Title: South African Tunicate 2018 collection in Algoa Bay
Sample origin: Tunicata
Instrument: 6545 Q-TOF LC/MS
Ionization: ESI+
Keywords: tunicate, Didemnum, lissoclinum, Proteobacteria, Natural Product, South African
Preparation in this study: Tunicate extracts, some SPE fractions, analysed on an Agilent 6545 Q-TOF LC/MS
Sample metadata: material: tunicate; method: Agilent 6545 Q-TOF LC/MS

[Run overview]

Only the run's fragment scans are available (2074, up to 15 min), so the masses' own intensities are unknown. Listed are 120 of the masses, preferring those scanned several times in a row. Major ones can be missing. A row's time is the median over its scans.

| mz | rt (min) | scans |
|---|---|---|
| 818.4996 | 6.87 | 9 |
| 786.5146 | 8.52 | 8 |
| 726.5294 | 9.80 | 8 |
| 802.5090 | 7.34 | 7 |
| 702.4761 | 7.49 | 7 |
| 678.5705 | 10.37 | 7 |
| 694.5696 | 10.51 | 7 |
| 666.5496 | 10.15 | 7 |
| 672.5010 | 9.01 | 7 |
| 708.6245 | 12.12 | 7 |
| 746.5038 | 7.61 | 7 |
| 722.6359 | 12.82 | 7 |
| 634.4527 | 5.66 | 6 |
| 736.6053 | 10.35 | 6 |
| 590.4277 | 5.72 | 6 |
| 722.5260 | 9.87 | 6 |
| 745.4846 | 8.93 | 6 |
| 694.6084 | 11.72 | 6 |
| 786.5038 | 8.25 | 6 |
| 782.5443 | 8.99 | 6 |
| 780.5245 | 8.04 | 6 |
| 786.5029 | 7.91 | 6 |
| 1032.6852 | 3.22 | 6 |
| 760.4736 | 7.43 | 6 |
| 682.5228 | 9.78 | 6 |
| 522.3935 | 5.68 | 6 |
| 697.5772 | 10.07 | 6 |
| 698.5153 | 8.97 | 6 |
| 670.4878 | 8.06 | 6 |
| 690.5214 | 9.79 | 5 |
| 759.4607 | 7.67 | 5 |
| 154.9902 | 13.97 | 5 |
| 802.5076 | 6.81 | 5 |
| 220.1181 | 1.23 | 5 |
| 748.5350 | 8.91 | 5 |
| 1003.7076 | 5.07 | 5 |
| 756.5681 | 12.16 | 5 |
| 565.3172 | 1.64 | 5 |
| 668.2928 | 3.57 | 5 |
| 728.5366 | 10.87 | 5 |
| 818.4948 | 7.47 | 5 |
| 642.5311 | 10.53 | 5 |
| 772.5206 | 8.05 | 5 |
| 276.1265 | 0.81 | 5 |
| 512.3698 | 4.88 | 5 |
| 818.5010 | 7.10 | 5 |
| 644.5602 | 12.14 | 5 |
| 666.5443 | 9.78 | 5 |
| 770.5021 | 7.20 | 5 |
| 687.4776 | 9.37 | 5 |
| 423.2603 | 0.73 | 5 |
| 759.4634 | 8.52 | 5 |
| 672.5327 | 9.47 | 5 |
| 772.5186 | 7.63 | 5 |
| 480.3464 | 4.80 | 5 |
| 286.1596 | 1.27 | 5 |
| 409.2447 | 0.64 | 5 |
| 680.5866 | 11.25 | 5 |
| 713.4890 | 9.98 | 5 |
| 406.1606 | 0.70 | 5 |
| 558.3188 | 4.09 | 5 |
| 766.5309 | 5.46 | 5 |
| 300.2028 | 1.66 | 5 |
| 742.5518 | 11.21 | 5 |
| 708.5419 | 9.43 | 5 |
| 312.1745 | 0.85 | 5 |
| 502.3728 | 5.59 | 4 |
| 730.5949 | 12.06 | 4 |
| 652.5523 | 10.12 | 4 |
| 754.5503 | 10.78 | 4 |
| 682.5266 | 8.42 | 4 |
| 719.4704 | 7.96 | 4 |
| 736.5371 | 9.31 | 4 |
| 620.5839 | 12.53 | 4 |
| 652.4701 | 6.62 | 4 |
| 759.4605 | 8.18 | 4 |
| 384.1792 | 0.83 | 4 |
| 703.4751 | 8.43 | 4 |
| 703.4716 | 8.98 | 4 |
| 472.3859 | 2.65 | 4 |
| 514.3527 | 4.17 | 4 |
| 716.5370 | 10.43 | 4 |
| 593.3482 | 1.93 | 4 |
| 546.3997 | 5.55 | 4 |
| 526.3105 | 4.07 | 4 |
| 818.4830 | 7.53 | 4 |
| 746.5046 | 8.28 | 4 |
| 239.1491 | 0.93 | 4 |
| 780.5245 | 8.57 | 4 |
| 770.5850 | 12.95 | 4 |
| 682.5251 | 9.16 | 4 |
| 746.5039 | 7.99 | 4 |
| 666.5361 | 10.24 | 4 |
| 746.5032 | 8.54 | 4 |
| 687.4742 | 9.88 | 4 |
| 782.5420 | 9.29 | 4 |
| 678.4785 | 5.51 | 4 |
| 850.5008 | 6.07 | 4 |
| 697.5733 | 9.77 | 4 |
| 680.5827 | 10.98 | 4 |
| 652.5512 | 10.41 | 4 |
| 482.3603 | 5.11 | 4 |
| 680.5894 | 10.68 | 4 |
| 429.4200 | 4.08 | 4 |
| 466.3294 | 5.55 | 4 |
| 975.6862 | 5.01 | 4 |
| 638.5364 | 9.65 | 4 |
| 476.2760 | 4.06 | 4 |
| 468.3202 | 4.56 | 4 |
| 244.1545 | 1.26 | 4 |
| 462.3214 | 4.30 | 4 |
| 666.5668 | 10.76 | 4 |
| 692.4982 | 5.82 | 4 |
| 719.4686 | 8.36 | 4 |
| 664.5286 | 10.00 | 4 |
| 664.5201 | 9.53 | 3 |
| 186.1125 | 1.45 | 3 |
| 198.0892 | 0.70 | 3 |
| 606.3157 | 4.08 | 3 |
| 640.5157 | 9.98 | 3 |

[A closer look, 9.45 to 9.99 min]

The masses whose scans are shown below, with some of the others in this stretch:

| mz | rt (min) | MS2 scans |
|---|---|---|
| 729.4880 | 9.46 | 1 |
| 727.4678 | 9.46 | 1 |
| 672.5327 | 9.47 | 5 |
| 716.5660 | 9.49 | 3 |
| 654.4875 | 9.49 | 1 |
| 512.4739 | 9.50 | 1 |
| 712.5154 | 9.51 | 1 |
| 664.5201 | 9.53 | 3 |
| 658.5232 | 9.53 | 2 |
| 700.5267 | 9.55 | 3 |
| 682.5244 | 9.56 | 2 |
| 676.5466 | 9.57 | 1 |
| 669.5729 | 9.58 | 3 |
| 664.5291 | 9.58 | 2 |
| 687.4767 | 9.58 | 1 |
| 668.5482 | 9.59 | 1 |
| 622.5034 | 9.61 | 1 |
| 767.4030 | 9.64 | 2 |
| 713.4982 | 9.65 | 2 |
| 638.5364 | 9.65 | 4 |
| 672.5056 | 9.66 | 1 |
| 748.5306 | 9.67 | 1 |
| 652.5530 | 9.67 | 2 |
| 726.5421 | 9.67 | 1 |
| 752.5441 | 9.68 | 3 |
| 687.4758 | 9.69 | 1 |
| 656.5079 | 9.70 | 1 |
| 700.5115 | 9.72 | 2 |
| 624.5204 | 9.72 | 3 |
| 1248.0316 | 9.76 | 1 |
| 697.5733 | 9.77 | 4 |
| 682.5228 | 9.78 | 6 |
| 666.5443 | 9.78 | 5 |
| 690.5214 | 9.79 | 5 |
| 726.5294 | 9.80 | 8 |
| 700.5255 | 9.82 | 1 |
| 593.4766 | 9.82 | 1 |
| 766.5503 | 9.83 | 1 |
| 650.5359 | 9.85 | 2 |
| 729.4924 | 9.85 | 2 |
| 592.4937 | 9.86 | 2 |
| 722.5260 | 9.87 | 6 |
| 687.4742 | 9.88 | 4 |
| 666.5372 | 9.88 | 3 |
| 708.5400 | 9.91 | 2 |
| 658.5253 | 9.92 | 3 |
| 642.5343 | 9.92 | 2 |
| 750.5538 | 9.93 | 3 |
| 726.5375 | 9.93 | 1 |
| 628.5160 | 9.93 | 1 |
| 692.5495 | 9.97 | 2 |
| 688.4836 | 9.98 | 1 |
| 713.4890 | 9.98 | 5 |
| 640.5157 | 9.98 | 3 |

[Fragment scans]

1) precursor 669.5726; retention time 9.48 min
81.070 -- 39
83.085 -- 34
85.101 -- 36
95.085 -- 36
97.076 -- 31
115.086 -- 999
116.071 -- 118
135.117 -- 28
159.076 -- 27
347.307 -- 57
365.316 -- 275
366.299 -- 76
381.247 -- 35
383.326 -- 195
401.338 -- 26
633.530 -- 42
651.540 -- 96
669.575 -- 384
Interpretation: C39H77N2O6+; most likely C39H76N2O6 as [M+H]+. No structure assigned.
Peaks: 115.086 C5H11N2O+ | 116.071 C5H10NO2+ | 347.307 C22H39N2O+ | 365.316 C22H41N2O2+ | 366.299 C22H40NO3+ | 383.326 C22H43N2O3+ | 669.575 C39H77N2O6+ (precursor)
Structure candidates for C39H76N2O6 [M+H]+, most likely first: CCCCCCCCCCCCCCCC(CC(=O)NC(CCCN)C(=O)O)OC(=O)CC(O)CCCCCCCCCCCCC (in silico) (0.06) | CC(C)CCCCCCCCCCCC(O)CC(=O)OC(CCCCCCCCCCCC(C)C)CC(=O)NC(CCCN)C(=O)O (in silico) (0.04) | none of these (0.90)

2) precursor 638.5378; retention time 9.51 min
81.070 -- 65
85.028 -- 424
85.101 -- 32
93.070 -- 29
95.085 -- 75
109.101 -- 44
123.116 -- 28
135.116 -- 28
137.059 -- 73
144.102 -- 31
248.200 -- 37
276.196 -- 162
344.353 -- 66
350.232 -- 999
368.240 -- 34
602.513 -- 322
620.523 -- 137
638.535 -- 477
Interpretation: Tentative composition C38H72NO6+.
Peaks: 81.070 C6H9+ | 85.028 C4H5O2+ | 95.085 C7H11+ | 109.101 C8H13+ | 137.059 C8H9O2+ | 276.196 C17H26NO2+ | 344.353 C21H46NO2+ | 350.232 C20H32NO4+ | 602.513 C38H68NO4+ (loss of 2 H2O) | 620.523 C38H70NO5+ (loss of H2O) | 638.535 C38H72NO6+ (precursor)

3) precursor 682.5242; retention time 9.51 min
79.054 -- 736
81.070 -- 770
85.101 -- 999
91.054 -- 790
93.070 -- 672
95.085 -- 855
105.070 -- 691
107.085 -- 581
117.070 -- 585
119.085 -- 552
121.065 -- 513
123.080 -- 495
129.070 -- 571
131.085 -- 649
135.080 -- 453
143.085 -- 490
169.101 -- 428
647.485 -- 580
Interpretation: Mass differences fit H2O + NH3 to 647.485. Formula candidates: C39H72NO8+, score 0.56. If C39H72NO8+: assigned ions: 647.485 C39H67O7+, 169.101 C13H13+, 143.085 C11H11+, 135.080 C9H11O+, 131.085 C10H11+, 129.070 C10H9+, 123.080 C8H11O+, 121.065 C8H9O+, 119.085 C9H11+, 117.070 C9H9+, 107.085 C8H11+, 105.070 C8H9+, 95.085 C7H11+, 93.070 C7H9+, 91.054 C7H7+, 85.101 C6H13+, 81.070 C6H9+, 79.054 C6H7+. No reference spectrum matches.

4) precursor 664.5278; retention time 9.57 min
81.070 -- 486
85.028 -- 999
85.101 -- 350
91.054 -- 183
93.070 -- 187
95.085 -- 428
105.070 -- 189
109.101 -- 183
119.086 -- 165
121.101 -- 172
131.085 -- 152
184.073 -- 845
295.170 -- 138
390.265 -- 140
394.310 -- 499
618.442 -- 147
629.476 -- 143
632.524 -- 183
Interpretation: Level 3: PC O-28:0 | C36H74NO7P | [M+H]+. Only the total of carbons and double bonds is known.
Peaks: 81.070 C6H9+ | 85.028 C4H5O2+ | 85.101 C6H13+ | 91.054 C7H7+ | 93.070 C7H9+ | 95.085 C7H11+ | 105.070 C8H9+ | 109.101 C8H13+ | 119.086 C9H11+ | 121.101 C9H13+ | 131.085 C10H11+ | 394.310 C20H45NO4P+

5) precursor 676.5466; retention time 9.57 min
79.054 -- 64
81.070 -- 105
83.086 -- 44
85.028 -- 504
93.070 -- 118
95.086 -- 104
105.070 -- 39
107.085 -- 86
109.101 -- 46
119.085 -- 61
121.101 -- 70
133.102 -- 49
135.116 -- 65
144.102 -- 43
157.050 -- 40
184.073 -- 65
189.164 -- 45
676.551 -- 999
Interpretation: Fragments with one fitting formula: 144.102 C7H14NO2+, 135.116 C10H15+, 133.102 C10H13+, 121.101 C9H13+, 119.085 C9H11+, 109.101 C8H13+, 107.085 C8H11+, 105.070 C8H9+, 95.086 C7H11+, 93.070 C7H9+, 85.028 C4H5O2+, 83.086 C6H11+, 81.070 C6H9+, 79.054 C6H7+. Formula candidates: C41H74NO6+, score 0.25. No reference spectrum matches.

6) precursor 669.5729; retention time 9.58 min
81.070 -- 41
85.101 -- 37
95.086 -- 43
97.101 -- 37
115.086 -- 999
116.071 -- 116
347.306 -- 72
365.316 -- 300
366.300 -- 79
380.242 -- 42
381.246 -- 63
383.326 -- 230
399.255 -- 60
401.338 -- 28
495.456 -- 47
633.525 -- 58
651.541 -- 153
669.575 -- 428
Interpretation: C39H77N2O6+; most likely C39H76N2O6 as [M+H]+. No structure assigned. Likely class: Carboxylic acids and derivatives.
Peaks: 81.070 C6H9+ | 95.086 C7H11+ | 115.086 C5H11N2O+ | 116.071 C5H10NO2+ | 347.306 C22H39N2O+ | 365.316 C22H41N2O2+ | 366.300 C22H40NO3+ | 383.326 C22H43N2O3+ | 651.541 C39H73NO6+• | 669.575 C39H77N2O6+ (precursor)
Structure candidates for C39H76N2O6 [M+H]+, most likely first: CCCCCCCCCCCCCCCC(CC(=O)NC(CCCN)C(=O)O)OC(=O)CC(O)CCCCCCCCCCCCC (in silico) (0.06) | CC(C)CCCCCCCCCCCC(O)CC(=O)OC(CCCCCCCCCCCC(C)C)CC(=O)NC(CCCN)C(=O)O (in silico) (0.04) | none of these (0.90)

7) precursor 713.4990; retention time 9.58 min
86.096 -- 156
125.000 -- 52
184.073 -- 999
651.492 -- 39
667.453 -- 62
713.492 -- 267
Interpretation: Tentatively the lipid SM 32:1;O2 (C37H75N2O6P, [M+K]+).
Peaks: 86.096 C5H12N+ | 667.453 C35H69KN2O5P+ (loss of C2H6O) | 713.492 C37H75KN2O6P+ (precursor)

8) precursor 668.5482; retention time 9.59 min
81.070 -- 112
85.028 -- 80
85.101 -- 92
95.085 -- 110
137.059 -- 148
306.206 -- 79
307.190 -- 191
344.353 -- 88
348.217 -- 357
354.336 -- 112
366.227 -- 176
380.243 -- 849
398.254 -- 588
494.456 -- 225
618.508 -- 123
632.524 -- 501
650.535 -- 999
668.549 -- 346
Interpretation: Mass differences fit H2O to 650.535. Formula candidates: C39H74NO7+, score 0.81. Top candidate: [M+H]+ of C39H73NO7. If C39H74NO7+: fragments: 650.535 C39H72NO6+, 632.524 C39H70NO5+, 618.508 C38H68NO5+, 494.456 C31H60NO3+, 398.254 C21H36NO6+, 366.227 C20H32NO5+, 354.336 C22H44NO2+, 348.217 C20H30NO4+, 344.353 C21H46NO2+, 307.190 C18H27O4+, 306.206 C18H28NO3+, 137.059 C8H9O2+, 95.085 C7H11+, 85.101 C6H13+, 85.028 C4H5O2+, 81.070 C6H9+. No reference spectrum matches.

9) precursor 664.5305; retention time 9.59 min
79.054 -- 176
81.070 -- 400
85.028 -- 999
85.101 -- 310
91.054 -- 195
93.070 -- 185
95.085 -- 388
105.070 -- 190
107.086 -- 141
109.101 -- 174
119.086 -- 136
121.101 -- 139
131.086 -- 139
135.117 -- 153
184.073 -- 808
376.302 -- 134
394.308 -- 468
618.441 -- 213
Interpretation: Level 3: PC O-28:0 | C36H74NO7P | [M+H]+.
Peaks: 79.054 C6H7+ | 81.070 C6H9+ | 85.028 C4H5O2+ | 85.101 C6H13+ | 91.054 C7H7+ | 93.070 C7H9+ | 95.085 C7H11+ | 105.070 C8H9+ | 107.086 C8H11+ | 109.101 C8H13+ | 119.086 C9H11+ | 121.101 C9H13+ | 131.086 C10H11+ | 135.117 C10H15+ | 394.308 C20H45NO4P+

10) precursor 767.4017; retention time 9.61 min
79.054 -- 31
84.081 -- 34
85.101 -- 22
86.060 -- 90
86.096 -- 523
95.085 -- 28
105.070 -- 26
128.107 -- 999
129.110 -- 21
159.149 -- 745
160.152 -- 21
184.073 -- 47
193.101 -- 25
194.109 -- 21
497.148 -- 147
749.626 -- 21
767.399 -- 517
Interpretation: Fragments with one fitting formula: 86.096 C5H12N+, 86.060 C4H8NO+. No confident formula. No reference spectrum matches.

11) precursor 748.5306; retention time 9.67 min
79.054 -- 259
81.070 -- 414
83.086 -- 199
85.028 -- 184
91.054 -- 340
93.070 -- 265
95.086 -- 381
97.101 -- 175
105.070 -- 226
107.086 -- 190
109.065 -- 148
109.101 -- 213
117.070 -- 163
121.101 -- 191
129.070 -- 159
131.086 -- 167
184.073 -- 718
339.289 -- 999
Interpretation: Level 4: C43H75NO7P+.
Peaks: 79.054 C6H7+ | 81.070 C6H9+ | 83.086 C6H11+ | 85.028 C4H5O2+ | 91.054 C7H7+ | 93.070 C7H9+ | 95.086 C7H11+ | 97.101 C7H13+ | 105.070 C8H9+ | 107.086 C8H11+ | 109.065 C7H9O+ | 109.101 C8H13+ | 117.070 C9H9+ | 121.101 C9H13+ | 129.070 C10H9+ | 131.086 C10H11+ | 339.289 C21H39O3+

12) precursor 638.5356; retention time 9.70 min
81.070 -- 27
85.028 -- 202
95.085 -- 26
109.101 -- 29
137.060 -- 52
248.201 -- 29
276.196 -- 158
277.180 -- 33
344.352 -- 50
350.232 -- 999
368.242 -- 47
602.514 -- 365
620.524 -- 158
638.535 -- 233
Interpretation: Tentative composition C38H72NO6+.
Peaks: 85.028 C4H5O2+ | 137.060 C8H9O2+ | 276.196 C17H26NO2+ | 344.352 C21H46NO2+ | 350.232 C20H32NO4+ | 368.242 C20H34NO5+ | 602.514 C38H68NO4+ (loss of 2 H2O) | 620.524 C38H70NO5+ (loss of H2O) | 638.535 C38H72NO6+ (precursor)

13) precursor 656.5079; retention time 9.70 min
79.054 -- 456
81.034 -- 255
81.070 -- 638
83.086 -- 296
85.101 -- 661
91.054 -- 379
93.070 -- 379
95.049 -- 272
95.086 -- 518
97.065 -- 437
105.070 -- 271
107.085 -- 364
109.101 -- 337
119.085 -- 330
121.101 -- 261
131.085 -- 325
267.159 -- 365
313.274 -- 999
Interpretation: C37H70NO8+; most likely C37H66O8 as [M+NH4]+. No structure assigned.
Peaks: 79.054 C6H7+ | 81.034 C5H5O+ | 81.070 C6H9+ | 83.086 C6H11+ | 85.101 C6H13+ | 91.054 C7H7+ | 93.070 C7H9+ | 95.049 C6H7O+ | 95.086 C7H11+ | 97.065 C6H9O+ | 105.070 C8H9+ | 107.085 C8H11+ | 109.101 C8H13+ | 119.085 C9H11+ | 121.101 C9H13+ | 131.085 C10H11+ | 267.159 C15H23O4+ | 313.274 C19H37O3+
Structure candidates for C37H66O8 [M+NH4]+, most likely first: CCCCCCCCCCCCCCCC(=O)OCC(O)COC(=O)CC=CCC1C(O)CC(O)C1C=CC(O)CCCCC (0.10) | CCCCCC(O)C=CC1C(O)CC(O)C1CC=CCC(=O)OCC(O)COC(=O)CCCCCCCCCCCCC(C)C (0.07) | Bullatalicin, CCCCCCCCCCC(O)C1CCC(C(O)CCC(O)C2CCC(CCCCCCCC(O)CC3=CC(C)OC3=O)O2)O1 (0.05) | none of these (0.78)

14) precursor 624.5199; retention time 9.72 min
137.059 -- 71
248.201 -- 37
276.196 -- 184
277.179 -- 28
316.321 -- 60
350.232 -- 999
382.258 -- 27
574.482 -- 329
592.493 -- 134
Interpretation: Tentative composition C37H70NO6+. Some main peaks are unassigned, so the spectrum may be mixed.

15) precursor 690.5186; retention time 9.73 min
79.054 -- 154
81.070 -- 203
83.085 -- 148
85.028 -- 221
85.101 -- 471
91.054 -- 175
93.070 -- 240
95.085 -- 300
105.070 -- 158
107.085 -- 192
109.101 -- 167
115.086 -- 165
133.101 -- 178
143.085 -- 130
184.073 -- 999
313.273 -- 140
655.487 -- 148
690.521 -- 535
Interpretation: Fragments with one fitting formula: 143.085 C11H11+, 133.101 C10H13+, 115.086 C5H11N2O+, 109.101 C8H13+, 107.085 C8H11+, 105.070 C8H9+, 95.085 C7H11+, 93.070 C7H9+, 91.054 C7H7+, 85.101 C6H13+, 85.028 C4H5O2+, 83.085 C6H11+, 81.070 C6H9+, 79.054 C6H7+. Commonly read as 91.054 (benzyl or tropylium), though other structures fit. No confident formula. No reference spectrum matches.

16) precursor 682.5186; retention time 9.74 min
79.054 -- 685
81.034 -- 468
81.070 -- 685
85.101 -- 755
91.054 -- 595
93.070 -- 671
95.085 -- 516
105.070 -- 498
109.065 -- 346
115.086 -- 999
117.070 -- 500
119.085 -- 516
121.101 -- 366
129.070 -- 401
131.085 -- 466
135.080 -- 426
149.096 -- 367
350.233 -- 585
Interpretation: Fragments with one fitting formula: 149.096 C10H13O+, 131.085 C10H11+, 129.070 C10H9+, 121.101 C9H13+, 119.085 C9H11+, 117.070 C9H9+, 115.086 C5H11N2O+, 105.070 C8H9+, 95.085 C7H11+, 93.070 C7H9+, 91.054 C7H7+, 85.101 C6H13+, 81.070 C6H9+, 81.034 C5H5O+, 79.054 C6H7+. Commonly read as 91.054 (benzyl or tropylium), though other structures fit. No confident formula. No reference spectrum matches.

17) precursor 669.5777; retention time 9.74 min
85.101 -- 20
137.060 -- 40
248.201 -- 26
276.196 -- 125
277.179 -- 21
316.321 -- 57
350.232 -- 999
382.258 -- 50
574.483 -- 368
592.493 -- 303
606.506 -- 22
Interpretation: C39H77N2O6+; most likely C39H76N2O6 as [M+H]+. No structure assigned. A better scan would help confirm this.
Peaks: 276.196 C17H26NO2+ | 316.321 C19H42NO2+ | 350.232 C20H32NO4+ | 574.483 C36H64NO4+ | 592.493 C36H66NO5+

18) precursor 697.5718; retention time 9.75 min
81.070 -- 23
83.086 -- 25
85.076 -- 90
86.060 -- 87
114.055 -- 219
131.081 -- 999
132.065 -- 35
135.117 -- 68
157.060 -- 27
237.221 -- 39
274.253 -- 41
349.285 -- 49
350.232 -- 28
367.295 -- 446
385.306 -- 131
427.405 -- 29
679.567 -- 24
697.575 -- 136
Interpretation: Fragments with one fitting formula: 135.117 C10H15+, 131.081 C5H11N2O2+, 114.055 C5H8NO2+, 86.060 C4H8NO+, 85.076 C4H9N2+. Formula candidates: C40H77N2O7+, score 0.30. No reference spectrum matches.

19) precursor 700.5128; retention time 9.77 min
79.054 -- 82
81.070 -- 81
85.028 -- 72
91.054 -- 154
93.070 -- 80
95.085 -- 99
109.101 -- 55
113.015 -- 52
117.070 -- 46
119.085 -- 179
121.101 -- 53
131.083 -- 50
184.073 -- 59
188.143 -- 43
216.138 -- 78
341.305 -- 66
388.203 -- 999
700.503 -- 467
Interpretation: Fragments with one fitting formula: 121.101 C9H13+, 119.085 C9H11+, 109.101 C8H13+, 95.085 C7H11+, 93.070 C7H9+, 91.054 C7H7+, 85.028 C4H5O2+, 81.070 C6H9+, 79.054 C6H7+. Commonly read as 91.054 (benzyl or tropylium), though other structures fit. No confident formula. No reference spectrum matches.

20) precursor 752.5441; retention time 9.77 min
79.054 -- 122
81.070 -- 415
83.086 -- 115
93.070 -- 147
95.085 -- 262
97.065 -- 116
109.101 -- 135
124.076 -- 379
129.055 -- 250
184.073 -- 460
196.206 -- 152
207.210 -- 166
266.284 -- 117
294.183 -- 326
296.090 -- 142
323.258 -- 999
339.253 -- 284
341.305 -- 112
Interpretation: Formula candidates: C39H79NO10P+, score 0.51; C46H74NO7+, score 0.09. Top candidate: [M+H]+ of C39H78NO10P. If C39H79NO10P+: fragments: 341.305 C21H41O3+, 339.253 C20H35O4+, 323.258 C20H35O3+, 294.183 C13H29NO4P+, 266.284 C18H36N+, 207.210 C15H27+, 196.206 C13H26N+, 129.055 C6H9O3+, 124.076 C7H10NO+, 109.101 C8H13+, 97.065 C6H9O+, 95.085 C7H11+, 93.070 C7H9+, 83.086 C6H11+, 81.070 C6H9+, 79.054 C6H7+. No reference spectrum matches.

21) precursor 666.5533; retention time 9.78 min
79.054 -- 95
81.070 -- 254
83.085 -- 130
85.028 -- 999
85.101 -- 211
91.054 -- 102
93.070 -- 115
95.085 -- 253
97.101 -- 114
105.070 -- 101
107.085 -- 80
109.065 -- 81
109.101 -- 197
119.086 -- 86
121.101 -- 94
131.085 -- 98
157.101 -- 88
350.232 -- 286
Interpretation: Fragments with one fitting formula: 157.101 C12H13+, 131.085 C10H11+, 121.101 C9H13+, 119.086 C9H11+, 109.101 C8H13+, 107.085 C8H11+, 105.070 C8H9+, 97.101 C7H13+, 95.085 C7H11+, 93.070 C7H9+, 91.054 C7H7+, 85.101 C6H13+, 85.028 C4H5O2+, 83.085 C6H11+, 81.070 C6H9+, 79.054 C6H7+. Formula candidates: C36H76NO9+, score 0.24. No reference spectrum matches.

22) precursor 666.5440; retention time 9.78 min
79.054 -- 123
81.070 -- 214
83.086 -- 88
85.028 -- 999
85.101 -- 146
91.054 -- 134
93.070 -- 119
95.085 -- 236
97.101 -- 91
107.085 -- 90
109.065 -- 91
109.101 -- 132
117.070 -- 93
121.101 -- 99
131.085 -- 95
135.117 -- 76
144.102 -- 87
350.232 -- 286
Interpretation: Fragments with one fitting formula: 135.117 C10H15+, 131.085 C10H11+, 121.101 C9H13+, 117.070 C9H9+, 109.101 C8H13+, 107.085 C8H11+, 97.101 C7H13+, 95.085 C7H11+, 93.070 C7H9+, 91.054 C7H7+, 85.101 C6H13+, 85.028 C4H5O2+, 83.086 C6H11+, 81.070 C6H9+, 79.054 C6H7+. Formula candidates: C43H72NO4+, score 0.37. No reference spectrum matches.

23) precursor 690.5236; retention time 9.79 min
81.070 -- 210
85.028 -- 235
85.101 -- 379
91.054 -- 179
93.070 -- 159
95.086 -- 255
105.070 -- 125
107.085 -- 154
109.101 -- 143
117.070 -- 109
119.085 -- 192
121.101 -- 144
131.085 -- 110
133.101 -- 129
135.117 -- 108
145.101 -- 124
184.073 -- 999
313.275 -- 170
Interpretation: Fragments with one fitting formula: 145.101 C11H13+, 135.117 C10H15+, 133.101 C10H13+, 131.085 C10H11+, 121.101 C9H13+, 119.085 C9H11+, 117.070 C9H9+, 109.101 C8H13+, 107.085 C8H11+, 105.070 C8H9+, 95.086 C7H11+, 93.070 C7H9+, 91.054 C7H7+, 85.101 C6H13+, 85.028 C4H5O2+, 81.070 C6H9+. Commonly read as 91.054 (benzyl or tropylium), though other structures fit. Formula candidates: C41H73NO5P+, score 0.09. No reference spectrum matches.

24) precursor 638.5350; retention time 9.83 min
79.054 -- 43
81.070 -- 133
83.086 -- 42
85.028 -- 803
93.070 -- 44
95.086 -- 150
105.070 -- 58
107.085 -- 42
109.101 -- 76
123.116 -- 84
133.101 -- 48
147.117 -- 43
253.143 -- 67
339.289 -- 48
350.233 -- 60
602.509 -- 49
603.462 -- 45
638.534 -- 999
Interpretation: Tentative composition C38H72NO6+.
Peaks: 79.054 C6H7+ | 81.070 C6H9+ | 83.086 C6H11+ | 85.028 C4H5O2+ | 93.070 C7H9+ | 95.086 C7H11+ | 105.070 C8H9+ | 107.085 C8H11+ | 109.101 C8H13+ | 123.116 C9H15+ | 133.101 C10H13+ | 147.117 C11H15+ | 253.143 C14H21O4+ | 339.289 C21H39O3+ | 350.233 C20H32NO4+ | 638.534 C38H72NO6+ (precursor)

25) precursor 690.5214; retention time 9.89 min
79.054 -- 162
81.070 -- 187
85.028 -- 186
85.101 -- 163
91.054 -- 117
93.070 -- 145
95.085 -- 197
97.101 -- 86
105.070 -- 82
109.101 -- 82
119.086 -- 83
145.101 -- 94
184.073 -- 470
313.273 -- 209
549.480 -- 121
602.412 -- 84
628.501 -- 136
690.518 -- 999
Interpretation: Fragments with one fitting formula: 145.101 C11H13+, 119.086 C9H11+, 109.101 C8H13+, 105.070 C8H9+, 97.101 C7H13+, 95.085 C7H11+, 93.070 C7H9+, 91.054 C7H7+, 85.101 C6H13+, 85.028 C4H5O2+, 81.070 C6H9+, 79.054 C6H7+. Commonly read as 91.054 (benzyl or tropylium), though other structures fit. Formula candidates: C41H73NO5P+, score 0.27. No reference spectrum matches.

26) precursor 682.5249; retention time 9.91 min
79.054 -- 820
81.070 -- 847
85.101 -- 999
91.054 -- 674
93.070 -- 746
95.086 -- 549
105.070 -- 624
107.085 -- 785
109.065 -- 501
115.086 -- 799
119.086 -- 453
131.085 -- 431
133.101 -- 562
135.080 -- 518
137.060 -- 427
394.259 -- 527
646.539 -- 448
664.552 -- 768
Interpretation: Fragments with one fitting formula: 133.101 C10H13+, 131.085 C10H11+, 119.086 C9H11+, 115.086 C5H11N2O+, 107.085 C8H11+, 105.070 C8H9+, 95.086 C7H11+, 93.070 C7H9+, 91.054 C7H7+, 85.101 C6H13+, 81.070 C6H9+, 79.054 C6H7+. Commonly read as 91.054 (benzyl or tropylium), though other structures fit. Formula candidates: C39H72NO8+, score 0.44. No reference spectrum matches.

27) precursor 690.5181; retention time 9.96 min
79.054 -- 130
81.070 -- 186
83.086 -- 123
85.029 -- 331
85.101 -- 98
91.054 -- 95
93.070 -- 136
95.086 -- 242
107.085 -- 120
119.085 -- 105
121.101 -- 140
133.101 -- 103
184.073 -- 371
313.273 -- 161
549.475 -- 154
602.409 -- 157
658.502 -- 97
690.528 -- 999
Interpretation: Fragments with one fitting formula: 133.101 C10H13+, 121.101 C9H13+, 119.085 C9H11+, 107.085 C8H11+, 95.086 C7H11+, 93.070 C7H9+, 91.054 C7H7+, 85.101 C6H13+, 85.029 C4H5O2+, 83.086 C6H11+, 81.070 C6H9+, 79.054 C6H7+. Commonly read as 91.054 (benzyl or tropylium), though other structures fit. No confident formula. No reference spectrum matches.

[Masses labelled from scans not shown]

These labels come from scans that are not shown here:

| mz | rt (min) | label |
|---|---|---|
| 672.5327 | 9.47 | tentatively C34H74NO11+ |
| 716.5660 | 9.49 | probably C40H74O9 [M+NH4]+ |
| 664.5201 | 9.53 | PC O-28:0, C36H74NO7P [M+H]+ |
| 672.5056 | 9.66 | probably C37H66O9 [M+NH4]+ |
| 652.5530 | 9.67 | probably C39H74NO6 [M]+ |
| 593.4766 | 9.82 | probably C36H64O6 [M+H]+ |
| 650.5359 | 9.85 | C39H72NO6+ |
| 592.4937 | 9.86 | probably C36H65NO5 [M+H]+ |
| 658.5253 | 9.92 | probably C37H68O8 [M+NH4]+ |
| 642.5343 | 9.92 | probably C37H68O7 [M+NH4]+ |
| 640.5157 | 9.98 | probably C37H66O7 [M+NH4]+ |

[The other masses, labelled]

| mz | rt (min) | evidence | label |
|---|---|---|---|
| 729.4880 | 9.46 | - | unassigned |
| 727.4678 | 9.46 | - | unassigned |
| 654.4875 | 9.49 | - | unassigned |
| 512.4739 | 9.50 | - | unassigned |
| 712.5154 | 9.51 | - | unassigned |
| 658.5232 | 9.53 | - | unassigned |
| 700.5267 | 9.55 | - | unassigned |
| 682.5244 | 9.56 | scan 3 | unassigned |
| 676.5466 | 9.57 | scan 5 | unassigned |
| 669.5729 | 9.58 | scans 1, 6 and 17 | probably C39H76N2O6 [M+H]+ |
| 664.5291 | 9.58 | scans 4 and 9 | PC O-28:0, C36H74NO7P [M+H]+ |
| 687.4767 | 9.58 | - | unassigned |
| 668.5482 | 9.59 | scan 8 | unassigned |
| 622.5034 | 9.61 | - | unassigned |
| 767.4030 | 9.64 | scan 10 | unassigned |
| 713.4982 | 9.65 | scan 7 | tentatively SM 32:1;O2, C37H75N2O6P [M+K]+ |
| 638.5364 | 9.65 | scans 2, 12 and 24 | tentatively C38H72NO6+ |
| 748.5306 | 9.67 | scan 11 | C43H75NO7P+ |
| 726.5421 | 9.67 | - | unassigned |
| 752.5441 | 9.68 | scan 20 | unassigned |
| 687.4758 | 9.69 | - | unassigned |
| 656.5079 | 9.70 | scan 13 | probably C37H66O8 [M+NH4]+ |
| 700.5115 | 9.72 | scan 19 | unassigned |
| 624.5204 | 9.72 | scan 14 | tentatively C37H70NO6+ (the spectrum may be mixed) |
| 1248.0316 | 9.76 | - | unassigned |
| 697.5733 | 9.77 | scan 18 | unassigned |
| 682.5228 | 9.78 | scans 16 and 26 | unassigned |
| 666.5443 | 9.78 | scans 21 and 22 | unassigned |
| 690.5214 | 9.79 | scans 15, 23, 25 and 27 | unassigned |
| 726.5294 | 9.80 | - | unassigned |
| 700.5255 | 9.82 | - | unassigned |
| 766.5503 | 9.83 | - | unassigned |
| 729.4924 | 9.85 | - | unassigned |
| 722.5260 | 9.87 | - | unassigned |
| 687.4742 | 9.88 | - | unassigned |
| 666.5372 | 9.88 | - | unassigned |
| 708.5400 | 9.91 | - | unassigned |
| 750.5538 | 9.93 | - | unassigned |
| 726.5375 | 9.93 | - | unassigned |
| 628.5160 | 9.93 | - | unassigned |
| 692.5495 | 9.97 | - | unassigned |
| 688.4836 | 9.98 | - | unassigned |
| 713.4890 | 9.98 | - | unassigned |